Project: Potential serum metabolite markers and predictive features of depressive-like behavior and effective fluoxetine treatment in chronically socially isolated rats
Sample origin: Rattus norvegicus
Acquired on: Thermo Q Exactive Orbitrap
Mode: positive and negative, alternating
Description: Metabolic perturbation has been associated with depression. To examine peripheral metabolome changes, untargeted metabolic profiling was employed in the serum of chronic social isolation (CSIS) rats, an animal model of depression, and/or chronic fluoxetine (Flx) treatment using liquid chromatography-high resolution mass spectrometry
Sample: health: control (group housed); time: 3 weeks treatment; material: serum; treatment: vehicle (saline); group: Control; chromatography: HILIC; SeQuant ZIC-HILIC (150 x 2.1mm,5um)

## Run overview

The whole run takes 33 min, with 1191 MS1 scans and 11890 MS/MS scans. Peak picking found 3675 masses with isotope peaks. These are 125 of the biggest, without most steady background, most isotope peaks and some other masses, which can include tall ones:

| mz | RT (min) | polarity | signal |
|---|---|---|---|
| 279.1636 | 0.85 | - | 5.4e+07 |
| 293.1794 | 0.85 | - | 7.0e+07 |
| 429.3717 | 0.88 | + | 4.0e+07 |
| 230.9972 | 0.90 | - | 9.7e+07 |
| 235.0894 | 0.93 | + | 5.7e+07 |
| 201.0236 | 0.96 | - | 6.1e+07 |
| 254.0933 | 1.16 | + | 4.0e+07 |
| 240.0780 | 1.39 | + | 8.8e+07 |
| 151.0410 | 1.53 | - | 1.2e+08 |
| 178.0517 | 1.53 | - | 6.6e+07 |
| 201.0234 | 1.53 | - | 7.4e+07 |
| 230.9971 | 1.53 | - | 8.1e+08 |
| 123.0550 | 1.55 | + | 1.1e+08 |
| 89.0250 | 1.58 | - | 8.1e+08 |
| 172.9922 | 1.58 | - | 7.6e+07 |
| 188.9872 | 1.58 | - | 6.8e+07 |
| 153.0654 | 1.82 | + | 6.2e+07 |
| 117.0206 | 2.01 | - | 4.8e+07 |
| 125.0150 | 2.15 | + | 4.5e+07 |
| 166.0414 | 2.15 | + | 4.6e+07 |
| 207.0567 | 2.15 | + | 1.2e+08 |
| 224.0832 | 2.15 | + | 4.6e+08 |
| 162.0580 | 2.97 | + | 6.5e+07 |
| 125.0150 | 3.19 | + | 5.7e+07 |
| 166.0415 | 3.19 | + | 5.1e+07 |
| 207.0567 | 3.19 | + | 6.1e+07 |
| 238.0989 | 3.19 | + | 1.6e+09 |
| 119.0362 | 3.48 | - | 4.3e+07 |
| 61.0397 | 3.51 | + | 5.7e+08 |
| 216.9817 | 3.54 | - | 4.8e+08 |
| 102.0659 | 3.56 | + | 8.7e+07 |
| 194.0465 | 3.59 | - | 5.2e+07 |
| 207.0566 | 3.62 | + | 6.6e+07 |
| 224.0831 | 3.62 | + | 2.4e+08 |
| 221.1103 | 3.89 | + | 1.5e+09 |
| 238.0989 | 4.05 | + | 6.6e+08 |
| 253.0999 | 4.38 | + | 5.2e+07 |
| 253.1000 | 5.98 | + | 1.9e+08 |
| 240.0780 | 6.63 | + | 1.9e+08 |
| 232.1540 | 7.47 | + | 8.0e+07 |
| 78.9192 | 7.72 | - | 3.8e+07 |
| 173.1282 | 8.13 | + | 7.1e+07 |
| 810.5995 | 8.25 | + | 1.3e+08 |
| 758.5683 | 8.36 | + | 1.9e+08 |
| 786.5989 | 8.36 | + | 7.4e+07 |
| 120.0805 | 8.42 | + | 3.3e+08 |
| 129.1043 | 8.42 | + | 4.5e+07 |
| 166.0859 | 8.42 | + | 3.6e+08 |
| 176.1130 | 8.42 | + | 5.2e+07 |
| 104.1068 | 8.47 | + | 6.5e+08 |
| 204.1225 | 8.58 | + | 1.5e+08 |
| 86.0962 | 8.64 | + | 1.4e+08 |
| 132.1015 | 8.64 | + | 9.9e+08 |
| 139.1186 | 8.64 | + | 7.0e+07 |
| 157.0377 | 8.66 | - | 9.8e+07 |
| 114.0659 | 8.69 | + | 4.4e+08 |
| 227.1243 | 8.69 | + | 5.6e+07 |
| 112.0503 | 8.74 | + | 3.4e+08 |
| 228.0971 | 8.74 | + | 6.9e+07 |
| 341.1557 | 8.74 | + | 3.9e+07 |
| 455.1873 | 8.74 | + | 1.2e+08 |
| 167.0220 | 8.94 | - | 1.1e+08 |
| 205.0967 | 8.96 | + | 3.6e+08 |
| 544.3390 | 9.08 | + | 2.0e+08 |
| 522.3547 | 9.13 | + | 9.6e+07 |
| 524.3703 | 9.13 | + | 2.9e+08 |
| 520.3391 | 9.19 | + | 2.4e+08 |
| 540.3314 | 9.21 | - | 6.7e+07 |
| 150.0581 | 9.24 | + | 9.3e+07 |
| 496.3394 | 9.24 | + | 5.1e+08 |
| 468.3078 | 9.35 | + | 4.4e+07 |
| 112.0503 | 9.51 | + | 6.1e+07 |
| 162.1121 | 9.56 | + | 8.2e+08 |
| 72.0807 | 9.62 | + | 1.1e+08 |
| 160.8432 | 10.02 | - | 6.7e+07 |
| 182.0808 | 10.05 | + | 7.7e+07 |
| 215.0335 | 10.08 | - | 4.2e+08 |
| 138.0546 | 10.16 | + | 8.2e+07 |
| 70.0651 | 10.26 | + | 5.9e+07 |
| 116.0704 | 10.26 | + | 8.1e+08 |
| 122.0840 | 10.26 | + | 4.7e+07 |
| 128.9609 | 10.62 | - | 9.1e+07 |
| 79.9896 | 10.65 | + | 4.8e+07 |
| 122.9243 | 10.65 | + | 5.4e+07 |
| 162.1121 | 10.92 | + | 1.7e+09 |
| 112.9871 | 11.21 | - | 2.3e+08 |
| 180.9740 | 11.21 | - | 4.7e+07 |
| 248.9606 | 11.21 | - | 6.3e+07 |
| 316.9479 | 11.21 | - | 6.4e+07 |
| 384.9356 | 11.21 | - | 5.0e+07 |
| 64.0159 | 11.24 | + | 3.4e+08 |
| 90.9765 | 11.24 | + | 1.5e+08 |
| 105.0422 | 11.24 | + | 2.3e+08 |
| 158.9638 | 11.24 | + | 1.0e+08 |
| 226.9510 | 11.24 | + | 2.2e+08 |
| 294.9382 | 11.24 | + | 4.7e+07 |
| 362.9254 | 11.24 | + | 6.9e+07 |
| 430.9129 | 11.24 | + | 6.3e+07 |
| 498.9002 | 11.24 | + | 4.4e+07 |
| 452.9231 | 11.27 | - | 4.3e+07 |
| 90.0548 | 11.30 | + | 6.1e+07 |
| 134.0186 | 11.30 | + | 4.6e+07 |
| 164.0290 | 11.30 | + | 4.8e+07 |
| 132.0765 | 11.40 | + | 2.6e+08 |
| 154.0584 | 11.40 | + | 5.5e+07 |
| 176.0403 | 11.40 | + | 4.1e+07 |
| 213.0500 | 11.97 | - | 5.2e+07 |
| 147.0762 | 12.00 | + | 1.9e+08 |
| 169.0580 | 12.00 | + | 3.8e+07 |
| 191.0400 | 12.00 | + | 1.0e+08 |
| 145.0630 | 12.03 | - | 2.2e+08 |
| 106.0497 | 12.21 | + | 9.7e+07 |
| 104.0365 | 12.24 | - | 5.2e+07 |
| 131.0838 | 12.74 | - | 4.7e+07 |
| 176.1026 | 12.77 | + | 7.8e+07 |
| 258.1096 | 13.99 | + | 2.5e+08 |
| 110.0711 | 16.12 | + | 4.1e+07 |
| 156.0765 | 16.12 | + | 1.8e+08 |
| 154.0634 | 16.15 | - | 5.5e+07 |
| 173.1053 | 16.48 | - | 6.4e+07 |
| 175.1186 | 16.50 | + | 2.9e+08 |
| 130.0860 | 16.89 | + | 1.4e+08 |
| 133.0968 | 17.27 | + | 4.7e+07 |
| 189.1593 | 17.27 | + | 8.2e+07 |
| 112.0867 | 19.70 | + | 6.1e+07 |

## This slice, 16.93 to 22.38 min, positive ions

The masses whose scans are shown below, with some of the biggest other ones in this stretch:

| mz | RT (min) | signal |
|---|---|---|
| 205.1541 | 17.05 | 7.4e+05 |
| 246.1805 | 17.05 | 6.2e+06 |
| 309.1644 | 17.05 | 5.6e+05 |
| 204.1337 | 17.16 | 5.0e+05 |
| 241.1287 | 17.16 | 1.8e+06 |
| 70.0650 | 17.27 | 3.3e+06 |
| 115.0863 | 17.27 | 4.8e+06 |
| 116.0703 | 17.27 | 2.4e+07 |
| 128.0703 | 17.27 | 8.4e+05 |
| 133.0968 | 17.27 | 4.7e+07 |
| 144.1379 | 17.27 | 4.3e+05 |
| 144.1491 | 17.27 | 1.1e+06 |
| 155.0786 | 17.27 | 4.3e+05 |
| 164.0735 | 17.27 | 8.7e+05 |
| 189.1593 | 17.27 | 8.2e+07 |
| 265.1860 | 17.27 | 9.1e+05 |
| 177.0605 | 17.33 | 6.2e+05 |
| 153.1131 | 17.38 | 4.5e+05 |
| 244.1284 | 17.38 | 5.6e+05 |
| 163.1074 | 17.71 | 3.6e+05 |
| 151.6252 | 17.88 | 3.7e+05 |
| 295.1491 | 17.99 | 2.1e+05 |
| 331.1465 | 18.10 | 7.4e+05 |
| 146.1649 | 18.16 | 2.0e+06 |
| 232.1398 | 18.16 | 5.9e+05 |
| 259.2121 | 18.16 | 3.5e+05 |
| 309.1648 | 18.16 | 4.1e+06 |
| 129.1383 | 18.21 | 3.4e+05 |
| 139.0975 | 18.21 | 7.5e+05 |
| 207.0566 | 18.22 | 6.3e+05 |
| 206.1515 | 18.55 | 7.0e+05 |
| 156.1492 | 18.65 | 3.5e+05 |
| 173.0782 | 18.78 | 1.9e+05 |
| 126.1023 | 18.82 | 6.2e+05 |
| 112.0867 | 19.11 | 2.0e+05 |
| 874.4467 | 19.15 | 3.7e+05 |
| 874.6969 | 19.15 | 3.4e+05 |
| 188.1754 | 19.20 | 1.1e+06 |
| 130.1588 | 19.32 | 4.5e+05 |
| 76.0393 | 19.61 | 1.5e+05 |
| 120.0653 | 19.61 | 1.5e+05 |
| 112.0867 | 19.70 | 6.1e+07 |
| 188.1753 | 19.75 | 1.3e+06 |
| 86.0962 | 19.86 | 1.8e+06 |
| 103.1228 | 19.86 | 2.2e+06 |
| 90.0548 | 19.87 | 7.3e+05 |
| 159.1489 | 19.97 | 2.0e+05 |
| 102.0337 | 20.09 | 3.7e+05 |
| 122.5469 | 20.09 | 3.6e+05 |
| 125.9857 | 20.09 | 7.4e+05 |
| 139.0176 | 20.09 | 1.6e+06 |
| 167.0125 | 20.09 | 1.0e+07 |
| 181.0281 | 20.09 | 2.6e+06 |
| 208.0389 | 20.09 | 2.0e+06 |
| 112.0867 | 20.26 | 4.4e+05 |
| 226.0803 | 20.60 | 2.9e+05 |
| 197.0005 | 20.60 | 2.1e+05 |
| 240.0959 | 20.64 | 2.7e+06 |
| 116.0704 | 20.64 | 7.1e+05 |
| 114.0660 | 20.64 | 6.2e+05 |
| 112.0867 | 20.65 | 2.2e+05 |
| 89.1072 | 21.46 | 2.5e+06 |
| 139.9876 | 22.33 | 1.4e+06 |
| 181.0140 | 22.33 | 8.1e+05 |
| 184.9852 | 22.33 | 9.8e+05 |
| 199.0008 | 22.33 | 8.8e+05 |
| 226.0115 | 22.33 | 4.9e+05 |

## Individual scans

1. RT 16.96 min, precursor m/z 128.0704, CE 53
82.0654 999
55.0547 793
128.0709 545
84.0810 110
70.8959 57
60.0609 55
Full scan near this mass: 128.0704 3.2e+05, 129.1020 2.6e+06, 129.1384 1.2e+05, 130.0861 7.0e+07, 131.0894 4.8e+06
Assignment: Ion C6H10NO2+, likely [M+H]+ of C6H9NO2; structure open.
Candidates for C6H9NO2 [M+H]+, with the chance of each: 30% 2,3,4,5-tetrahydropyridine-2-carboxylic acid, O=C(O)C1CCCC=N1; 16% 4-Methylene-proline, C=C1CNC(C(=O)O)C1; 7% Baikiain, O=C(O)C1CC=CCN1; 47% not listed
Peaks: 55.0547 C4H7+; 82.0654 C5H8N+; 84.0810 C5H10N+; 128.0709 C6H10NO2+ precursor

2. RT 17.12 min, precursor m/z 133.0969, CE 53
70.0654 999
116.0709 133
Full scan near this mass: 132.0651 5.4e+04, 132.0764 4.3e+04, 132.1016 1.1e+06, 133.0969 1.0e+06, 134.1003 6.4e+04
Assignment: [M+H]+ of C5H12N2O2, probably Ornithine, NCCCC(N)C(=O)O. Likely class: Carboxylic acids and derivatives.
Candidates for C5H12N2O2 [M+H]+, with the chance of each: 83% Ornithine, NCCCC(N)C(=O)O; 17% not listed
Peaks: 70.0654 C4H8N+; 116.0709 C5H10NO2+

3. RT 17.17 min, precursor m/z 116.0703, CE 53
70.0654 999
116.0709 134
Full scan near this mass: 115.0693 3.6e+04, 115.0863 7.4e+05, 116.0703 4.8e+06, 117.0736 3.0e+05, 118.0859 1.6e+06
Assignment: Elutes with scan 2, and together they fit one molecule, C5H12N2O2, as [M+H]+ there and [M+H-NH3]+ here. The ion is then C5H10NO2+.
Peaks: 70.0654 C4H8N+; 116.0709 C5H10NO2+ precursor

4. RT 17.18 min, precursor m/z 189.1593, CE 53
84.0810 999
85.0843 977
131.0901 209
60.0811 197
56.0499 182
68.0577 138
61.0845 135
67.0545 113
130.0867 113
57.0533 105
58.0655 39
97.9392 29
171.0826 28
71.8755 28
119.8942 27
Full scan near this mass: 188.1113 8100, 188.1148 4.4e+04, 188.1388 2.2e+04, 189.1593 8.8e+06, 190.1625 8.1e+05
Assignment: Ion formula C9H21N2O2+; adduct and structure open.
Peaks: 56.0499 C3H6N+; 60.0811 C3H10N+; 67.0545 C5H7+; 84.0810 C5H10N+; 130.0867 C6H12NO2+

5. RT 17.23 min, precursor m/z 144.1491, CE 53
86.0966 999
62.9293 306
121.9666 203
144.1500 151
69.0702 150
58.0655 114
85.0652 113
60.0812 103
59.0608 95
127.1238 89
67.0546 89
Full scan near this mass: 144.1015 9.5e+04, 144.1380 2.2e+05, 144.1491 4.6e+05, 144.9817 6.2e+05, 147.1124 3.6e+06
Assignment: Ion C7H18N3+, likely [M+H]+ of C7H17N3; structure open. Likely class: Organonitrogen compounds.
Candidates for C7H17N3 [M+H]+, with the chance of each: 7% N'-(5-aminopentyl)ethanimidamide, CC(=N)NCCCCCN (in silico); 4% N-(5-aminopentyl)-N'-methylmethanimidamide, CN=CNCCCCCN; 89% not listed
Peaks: 58.0655 C3H8N+; 59.0608 C2H7N2+; 60.0812 C3H10N+; 67.0546 C5H7+; 69.0702 C5H9+; 86.0966 C5H12N+; 127.1238 C7H15N2+; 144.1500 C7H18N3+ precursor

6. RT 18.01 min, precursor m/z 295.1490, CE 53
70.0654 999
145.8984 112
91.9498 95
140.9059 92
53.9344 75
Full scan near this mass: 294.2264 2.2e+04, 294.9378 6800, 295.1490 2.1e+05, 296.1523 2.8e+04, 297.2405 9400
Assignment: Formula candidates: C11H23N2O7+ 0.30.

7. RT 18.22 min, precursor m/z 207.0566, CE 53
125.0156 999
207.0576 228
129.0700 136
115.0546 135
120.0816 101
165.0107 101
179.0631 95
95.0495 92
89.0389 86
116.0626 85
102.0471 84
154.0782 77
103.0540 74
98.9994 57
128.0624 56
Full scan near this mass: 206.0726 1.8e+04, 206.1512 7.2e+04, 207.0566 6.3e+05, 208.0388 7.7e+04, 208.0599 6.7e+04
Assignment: Precursor loses C3H6 to 165.0107. Formula candidates: C12H12ClO+ 0.87; C11H12O2P+ 0.13. Assuming C12H12ClO+: peaks explained: 179.0631 C11H12Cl+, 165.0107 C9H6ClO+, 129.0700 C10H9+, 125.0156 C7H6Cl+, 115.0546 C9H7+, 103.0540 C8H7+, 98.9994 C5H4Cl+, 95.0495 C6H7O+, 89.0389 C7H5+.

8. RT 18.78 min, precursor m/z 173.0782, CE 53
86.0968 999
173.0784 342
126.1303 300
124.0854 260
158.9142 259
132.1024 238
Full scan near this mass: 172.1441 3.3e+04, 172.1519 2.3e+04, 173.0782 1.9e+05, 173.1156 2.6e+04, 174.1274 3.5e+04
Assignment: Unassigned.

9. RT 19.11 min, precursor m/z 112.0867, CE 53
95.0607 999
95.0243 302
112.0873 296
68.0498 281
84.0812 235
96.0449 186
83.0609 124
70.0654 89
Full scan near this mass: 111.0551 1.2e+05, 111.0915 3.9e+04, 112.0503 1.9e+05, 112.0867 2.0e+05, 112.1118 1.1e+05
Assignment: Ion C5H10N3+, likely [M+H]+ of C5H9N3; structure open. The spectrum may be mixed.
Candidates for C5H9N3 [M+H]+, with the chance of each: 31% Histamine, NCCc1c[nH]cn1; 13% 2,5-dihydropyrrole-1-carboximidamide, N=C(N)N1CC=CC1; 56% not listed
Peaks: 68.0498 C4H6N+; 70.0654 C4H8N+; 83.0609 C4H7N2+; 95.0607 C5H7N2+; 112.0873 C5H10N3+ precursor

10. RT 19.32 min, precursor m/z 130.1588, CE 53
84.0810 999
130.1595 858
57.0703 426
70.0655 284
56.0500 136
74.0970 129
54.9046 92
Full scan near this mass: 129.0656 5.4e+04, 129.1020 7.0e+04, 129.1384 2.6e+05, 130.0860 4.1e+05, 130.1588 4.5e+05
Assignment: Ion formula probably C8H20N+. The spectrum may be mixed.

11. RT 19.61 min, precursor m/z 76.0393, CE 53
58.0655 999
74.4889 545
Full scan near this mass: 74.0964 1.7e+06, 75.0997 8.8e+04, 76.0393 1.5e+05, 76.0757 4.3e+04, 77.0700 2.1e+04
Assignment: Ion formula probably C2H6NO2+. This scan alone may not settle the call. Much of the strong signal is not assigned to this ion.

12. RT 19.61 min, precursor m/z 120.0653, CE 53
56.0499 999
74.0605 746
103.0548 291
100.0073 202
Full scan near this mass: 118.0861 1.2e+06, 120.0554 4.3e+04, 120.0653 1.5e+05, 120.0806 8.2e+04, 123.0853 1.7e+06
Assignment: Ion C4H10NO3+, likely [M+H]+ of C4H9NO3; structure open.
Candidates for C4H9NO3 [M+H]+, with the chance of each: 12% N-Methylserine, CNC(CO)C(=O)O; 7% threonine, CC(O)C(N)C(=O)O; 81% not listed
Peaks: 56.0499 C3H6N+; 74.0605 C3H8NO+

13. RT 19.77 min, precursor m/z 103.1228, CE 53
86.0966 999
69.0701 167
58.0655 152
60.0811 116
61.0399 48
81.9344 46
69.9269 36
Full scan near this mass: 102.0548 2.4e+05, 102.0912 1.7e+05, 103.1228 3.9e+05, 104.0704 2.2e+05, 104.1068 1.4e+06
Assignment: [M+H]+ of C5H14N2, probably Cadaverine, NCCCCCN. Likely class: Organonitrogen compounds.
Candidates for C5H14N2 [M+H]+, with the chance of each: 74% Cadaverine, NCCCCCN; 26% not listed
Peaks: 58.0655 C3H8N+; 60.0811 C3H10N+; 86.0966 C5H12N+

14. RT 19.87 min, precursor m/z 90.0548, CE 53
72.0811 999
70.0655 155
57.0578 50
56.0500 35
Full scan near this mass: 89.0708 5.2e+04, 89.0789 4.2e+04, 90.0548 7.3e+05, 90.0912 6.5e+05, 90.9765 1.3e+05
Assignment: Ion formula C3H8NO2+; adduct and structure open. Much of the strong signal is not assigned to this ion.

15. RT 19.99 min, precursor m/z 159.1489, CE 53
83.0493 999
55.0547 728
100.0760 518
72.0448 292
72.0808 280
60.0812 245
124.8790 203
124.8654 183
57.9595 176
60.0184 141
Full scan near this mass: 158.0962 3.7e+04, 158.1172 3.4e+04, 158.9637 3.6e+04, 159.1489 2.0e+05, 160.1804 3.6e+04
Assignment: Ion formula C8H19N2O+; adduct and structure open.
Candidates for C8H19N2O [M]+, with the chance of each: 7% (5-amino-5-oxopentyl)-trimethylazanium, C[N+](C)(C)CCCCC(N)=O; 4% (5-amino-5-oxopentan-2-yl)-trimethylazanium, CC(CCC(N)=O)[N+](C)(C)C; 3% CC(CC(N)=O)C[N+](C)(C)C (in silico); 86% not listed
Peaks: 55.0547 C4H7+; 60.0812 C3H10N+; 72.0448 C3H6NO+; 72.0808 C4H10N+; 83.0493 C5H7O+; 100.0760 C5H10NO+

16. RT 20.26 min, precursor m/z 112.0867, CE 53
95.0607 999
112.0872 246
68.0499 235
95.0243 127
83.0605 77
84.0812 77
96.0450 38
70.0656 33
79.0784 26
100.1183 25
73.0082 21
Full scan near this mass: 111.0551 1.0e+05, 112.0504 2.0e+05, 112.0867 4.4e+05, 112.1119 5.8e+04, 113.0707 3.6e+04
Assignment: Ion formula C5H10N3+; adduct and structure open.
Peaks: 68.0499 C4H6N+; 83.0605 C4H7N2+; 95.0607 C5H7N2+; 112.0872 C5H10N3+ precursor

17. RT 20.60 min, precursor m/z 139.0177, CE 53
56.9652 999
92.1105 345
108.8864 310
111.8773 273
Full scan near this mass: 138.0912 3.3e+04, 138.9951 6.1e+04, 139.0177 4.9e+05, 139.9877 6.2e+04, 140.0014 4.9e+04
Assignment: Likely inorganic or metal-containing ion.

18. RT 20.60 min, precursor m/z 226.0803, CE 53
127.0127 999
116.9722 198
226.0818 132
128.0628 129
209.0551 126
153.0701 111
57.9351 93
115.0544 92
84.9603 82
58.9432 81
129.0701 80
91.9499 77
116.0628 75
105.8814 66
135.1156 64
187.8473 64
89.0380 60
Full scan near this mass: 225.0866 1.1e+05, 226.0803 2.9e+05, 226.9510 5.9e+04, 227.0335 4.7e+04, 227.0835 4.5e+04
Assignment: Ion formula C12H15ClNO+; adduct and structure open. What was isolated is the M+2 isotope of that ion.

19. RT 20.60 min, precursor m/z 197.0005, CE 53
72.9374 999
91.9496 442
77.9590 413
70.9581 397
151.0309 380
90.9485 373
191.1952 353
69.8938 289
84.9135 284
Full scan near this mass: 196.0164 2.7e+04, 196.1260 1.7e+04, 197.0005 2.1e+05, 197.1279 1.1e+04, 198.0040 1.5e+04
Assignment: Likely inorganic or metal-containing ion.

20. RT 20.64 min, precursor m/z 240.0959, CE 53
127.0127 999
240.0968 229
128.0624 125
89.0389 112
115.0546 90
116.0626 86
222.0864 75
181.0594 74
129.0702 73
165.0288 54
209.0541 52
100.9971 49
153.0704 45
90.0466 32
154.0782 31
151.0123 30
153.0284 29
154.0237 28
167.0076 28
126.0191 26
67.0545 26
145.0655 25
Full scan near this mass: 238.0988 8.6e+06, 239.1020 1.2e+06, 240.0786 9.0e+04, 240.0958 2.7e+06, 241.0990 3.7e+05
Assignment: Ion formula C13H17ClNO+; adduct and structure open. What was isolated is the M+2 isotope of that ion.

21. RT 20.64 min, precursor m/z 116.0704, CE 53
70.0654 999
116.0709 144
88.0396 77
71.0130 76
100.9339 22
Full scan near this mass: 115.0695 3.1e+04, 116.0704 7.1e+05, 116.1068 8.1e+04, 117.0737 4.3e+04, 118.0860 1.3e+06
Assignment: [M+H]+ of C5H9NO2; best candidate, uncertain: Proline, O=C(O)C1CCCN1.
Candidates for C5H9NO2 [M+H]+, with the chance of each: 59% Proline, O=C(O)C1CCCN1; 41% not listed
Peaks: 70.0654 C4H8N+; 71.0130 C3H3O2+; 88.0396 C3H6NO2+; 116.0709 C5H10NO2+ precursor

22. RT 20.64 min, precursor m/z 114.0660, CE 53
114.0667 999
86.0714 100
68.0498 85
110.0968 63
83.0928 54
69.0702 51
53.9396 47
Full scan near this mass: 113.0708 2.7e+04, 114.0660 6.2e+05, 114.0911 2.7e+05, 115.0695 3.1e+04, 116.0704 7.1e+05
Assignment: Ion C4H8N3O+, likely [M+H]+ of C4H7N3O; structure open.

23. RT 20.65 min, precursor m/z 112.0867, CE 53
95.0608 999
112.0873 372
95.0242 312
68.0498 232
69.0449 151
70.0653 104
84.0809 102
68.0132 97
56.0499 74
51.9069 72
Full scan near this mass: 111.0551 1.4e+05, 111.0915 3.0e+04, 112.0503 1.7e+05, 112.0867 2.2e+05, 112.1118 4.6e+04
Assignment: Ion C5H10N3+, likely [M+H]+ of C5H9N3; structure open.
Candidates for C5H9N3 [M+H]+, with the chance of each: 13% Histamine, NCCc1c[nH]cn1; 87% not listed
Peaks: 56.0499 C3H6N+; 68.0498 C4H6N+; 69.0449 C3H5N2+; 70.0653 C4H8N+; 95.0608 C5H7N2+; 112.0873 C5H10N3+ precursor

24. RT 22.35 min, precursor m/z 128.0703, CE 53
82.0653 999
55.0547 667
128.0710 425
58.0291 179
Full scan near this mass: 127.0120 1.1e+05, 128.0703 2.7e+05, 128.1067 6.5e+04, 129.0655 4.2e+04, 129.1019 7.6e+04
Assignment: Ion C6H10NO2+, likely [M+H]+ of C6H9NO2; structure open.
Candidates for C6H9NO2 [M+H]+, with the chance of each: 12% 2,3,4,5-tetrahydropyridine-2-carboxylic acid, O=C(O)C1CCCC=N1; 7% 4-Methylene-proline, C=C1CNC(C(=O)O)C1; 5% 3-azabicyclo[3.1.0]hexane-2-carboxylic acid, O=C(O)C1NCC2CC21; 3% Baikiain, O=C(O)C1CC=CCN1; 73% not listed
Peaks: 55.0547 C4H7+; 58.0291 C2H4NO+; 82.0653 C5H8N+; 128.0710 C6H10NO2+ precursor

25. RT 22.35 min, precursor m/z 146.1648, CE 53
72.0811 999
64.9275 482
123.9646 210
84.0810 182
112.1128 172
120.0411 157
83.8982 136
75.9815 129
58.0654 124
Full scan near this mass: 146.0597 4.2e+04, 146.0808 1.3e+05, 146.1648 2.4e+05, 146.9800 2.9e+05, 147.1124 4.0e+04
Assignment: [M+H]+ of C7H19N3, probably spermidine, NCCCCNCCCN. Much of the strong signal is not assigned to this ion. The spectrum may be mixed.

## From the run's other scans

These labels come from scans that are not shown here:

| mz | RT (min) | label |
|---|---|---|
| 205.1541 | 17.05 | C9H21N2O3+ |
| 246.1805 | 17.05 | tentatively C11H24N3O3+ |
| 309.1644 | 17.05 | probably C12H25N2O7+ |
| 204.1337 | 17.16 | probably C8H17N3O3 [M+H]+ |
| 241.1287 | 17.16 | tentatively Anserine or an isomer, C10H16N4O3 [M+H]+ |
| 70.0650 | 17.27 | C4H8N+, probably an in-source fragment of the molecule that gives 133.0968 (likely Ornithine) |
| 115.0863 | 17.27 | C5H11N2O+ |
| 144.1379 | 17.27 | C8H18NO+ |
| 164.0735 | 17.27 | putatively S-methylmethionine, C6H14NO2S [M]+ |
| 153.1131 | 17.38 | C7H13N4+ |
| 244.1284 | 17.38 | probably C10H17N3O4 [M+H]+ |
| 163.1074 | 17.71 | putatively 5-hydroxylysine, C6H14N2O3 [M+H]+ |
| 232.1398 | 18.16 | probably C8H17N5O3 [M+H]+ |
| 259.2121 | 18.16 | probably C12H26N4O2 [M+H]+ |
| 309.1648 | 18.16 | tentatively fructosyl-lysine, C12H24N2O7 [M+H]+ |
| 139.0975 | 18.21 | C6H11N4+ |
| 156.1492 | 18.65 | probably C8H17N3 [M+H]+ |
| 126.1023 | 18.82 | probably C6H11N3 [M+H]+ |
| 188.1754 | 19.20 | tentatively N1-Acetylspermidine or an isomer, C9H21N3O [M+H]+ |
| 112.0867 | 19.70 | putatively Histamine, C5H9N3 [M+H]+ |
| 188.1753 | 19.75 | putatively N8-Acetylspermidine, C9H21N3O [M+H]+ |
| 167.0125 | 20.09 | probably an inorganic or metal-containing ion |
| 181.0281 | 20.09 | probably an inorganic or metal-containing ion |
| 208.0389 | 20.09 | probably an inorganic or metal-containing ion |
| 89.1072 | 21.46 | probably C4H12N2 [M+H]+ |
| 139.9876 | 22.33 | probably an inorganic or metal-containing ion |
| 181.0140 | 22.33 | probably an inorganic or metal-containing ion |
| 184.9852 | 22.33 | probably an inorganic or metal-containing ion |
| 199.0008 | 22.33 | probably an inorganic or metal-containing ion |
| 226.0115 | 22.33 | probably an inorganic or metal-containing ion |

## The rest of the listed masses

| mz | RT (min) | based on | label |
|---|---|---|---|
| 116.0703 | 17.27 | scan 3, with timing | probably [M+H-NH3]+ of the molecule that gives 133.0968 (likely Ornithine) |
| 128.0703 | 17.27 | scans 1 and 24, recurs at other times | probably C6H9NO2 [M+H]+ (perhaps background, or a peak's tail) |
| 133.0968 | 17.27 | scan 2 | likely Ornithine, C5H12N2O2 [M+H]+ |
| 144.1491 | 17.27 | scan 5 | probably C7H17N3 [M+H]+ |
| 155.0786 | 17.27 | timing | probably [M+Na]+ of the molecule that gives 133.0968 (likely Ornithine) |
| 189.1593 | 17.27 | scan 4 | C9H21N2O2+ |
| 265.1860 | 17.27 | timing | probably [2M+H]+ of the molecule that gives 133.0968 (likely Ornithine) |
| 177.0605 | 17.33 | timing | probably [M+2Na-H]+ of the molecule that gives 133.0968 (likely Ornithine) |
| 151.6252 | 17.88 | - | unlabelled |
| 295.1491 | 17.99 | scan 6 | unlabelled |
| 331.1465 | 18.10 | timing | probably [M+Na]+ of the molecule that gives 309.1648 (tentatively fructosyl-lysine) |
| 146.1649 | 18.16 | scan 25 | likely spermidine, C7H19N3 [M+H]+ (the spectrum may be mixed) |
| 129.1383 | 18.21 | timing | probably [M+H-NH3]+ of the molecule that gives 146.1649 (likely spermidine) |
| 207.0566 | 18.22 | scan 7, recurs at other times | unlabelled (perhaps background, or a peak's tail) |
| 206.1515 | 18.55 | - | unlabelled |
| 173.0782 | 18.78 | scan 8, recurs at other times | unlabelled (perhaps background, or a peak's tail) |
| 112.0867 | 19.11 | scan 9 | probably C5H9N3 [M+H]+ (the spectrum may be mixed) |
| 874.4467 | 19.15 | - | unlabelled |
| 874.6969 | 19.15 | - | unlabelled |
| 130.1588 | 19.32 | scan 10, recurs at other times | tentatively C8H20N+ (the spectrum may be mixed) (perhaps background, or a peak's tail) |
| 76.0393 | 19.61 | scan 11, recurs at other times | tentatively C2H6NO2+ (the spectrum may be mixed) (perhaps background, or a peak's tail) |
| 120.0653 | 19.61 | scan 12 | probably C4H9NO3 [M+H]+ |
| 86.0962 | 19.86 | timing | probably [M+H-NH3]+ of the molecule that gives 103.1228 (likely Cadaverine) |
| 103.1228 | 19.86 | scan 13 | likely Cadaverine, C5H14N2 [M+H]+ |
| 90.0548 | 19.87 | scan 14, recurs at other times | probably C3H8NO2+ (the spectrum may be mixed) (perhaps background, or a peak's tail) |
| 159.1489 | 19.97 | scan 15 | C8H19N2O+ |
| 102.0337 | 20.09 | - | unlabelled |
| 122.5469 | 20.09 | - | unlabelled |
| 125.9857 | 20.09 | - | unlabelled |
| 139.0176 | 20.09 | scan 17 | probably an inorganic or metal-containing ion |
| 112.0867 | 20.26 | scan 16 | C5H10N3+ |
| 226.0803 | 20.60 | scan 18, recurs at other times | perhaps an isotope peak of C12H15ClNO+ (perhaps background, or a peak's tail) |
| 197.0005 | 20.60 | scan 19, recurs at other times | probably an inorganic or metal-containing ion (perhaps background, or a peak's tail) |
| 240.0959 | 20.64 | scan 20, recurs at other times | perhaps an isotope peak of C13H17ClNO+ (perhaps background, or a peak's tail) |
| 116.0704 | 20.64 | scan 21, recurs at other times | tentatively Proline, C5H9NO2 [M+H]+ (perhaps background, or a peak's tail) |
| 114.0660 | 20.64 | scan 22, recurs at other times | probably C4H7N3O [M+H]+ (perhaps background, or a peak's tail) |
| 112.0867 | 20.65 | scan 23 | probably C5H9N3 [M+H]+ |

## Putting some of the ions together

- At 17.27 min, 6 masses probably come from one molecule, likely Ornithine (C5H12N2O2): 133.0968 [M+H]+, 155.0786 [M+Na]+, 177.0605 [M+2Na-H]+, 265.1860 [2M+H]+, 116.0703 [M+H-NH3]+ and 70.0650 fragment.
- At 18.16 min, 2 masses probably come from one molecule, likely spermidine (C7H19N3): 146.1649 [M+H]+ and 129.1383 [M+H-NH3]+.
- At 18.16 min, 2 masses probably come from one molecule, tentatively fructosyl-lysine (C12H24N2O7): 309.1648 [M+H]+ and 331.1465 [M+Na]+.
- At 19.86 min, 2 masses probably come from one molecule, likely Cadaverine (C5H14N2): 103.1228 [M+H]+ and 86.0962 [M+H-NH3]+.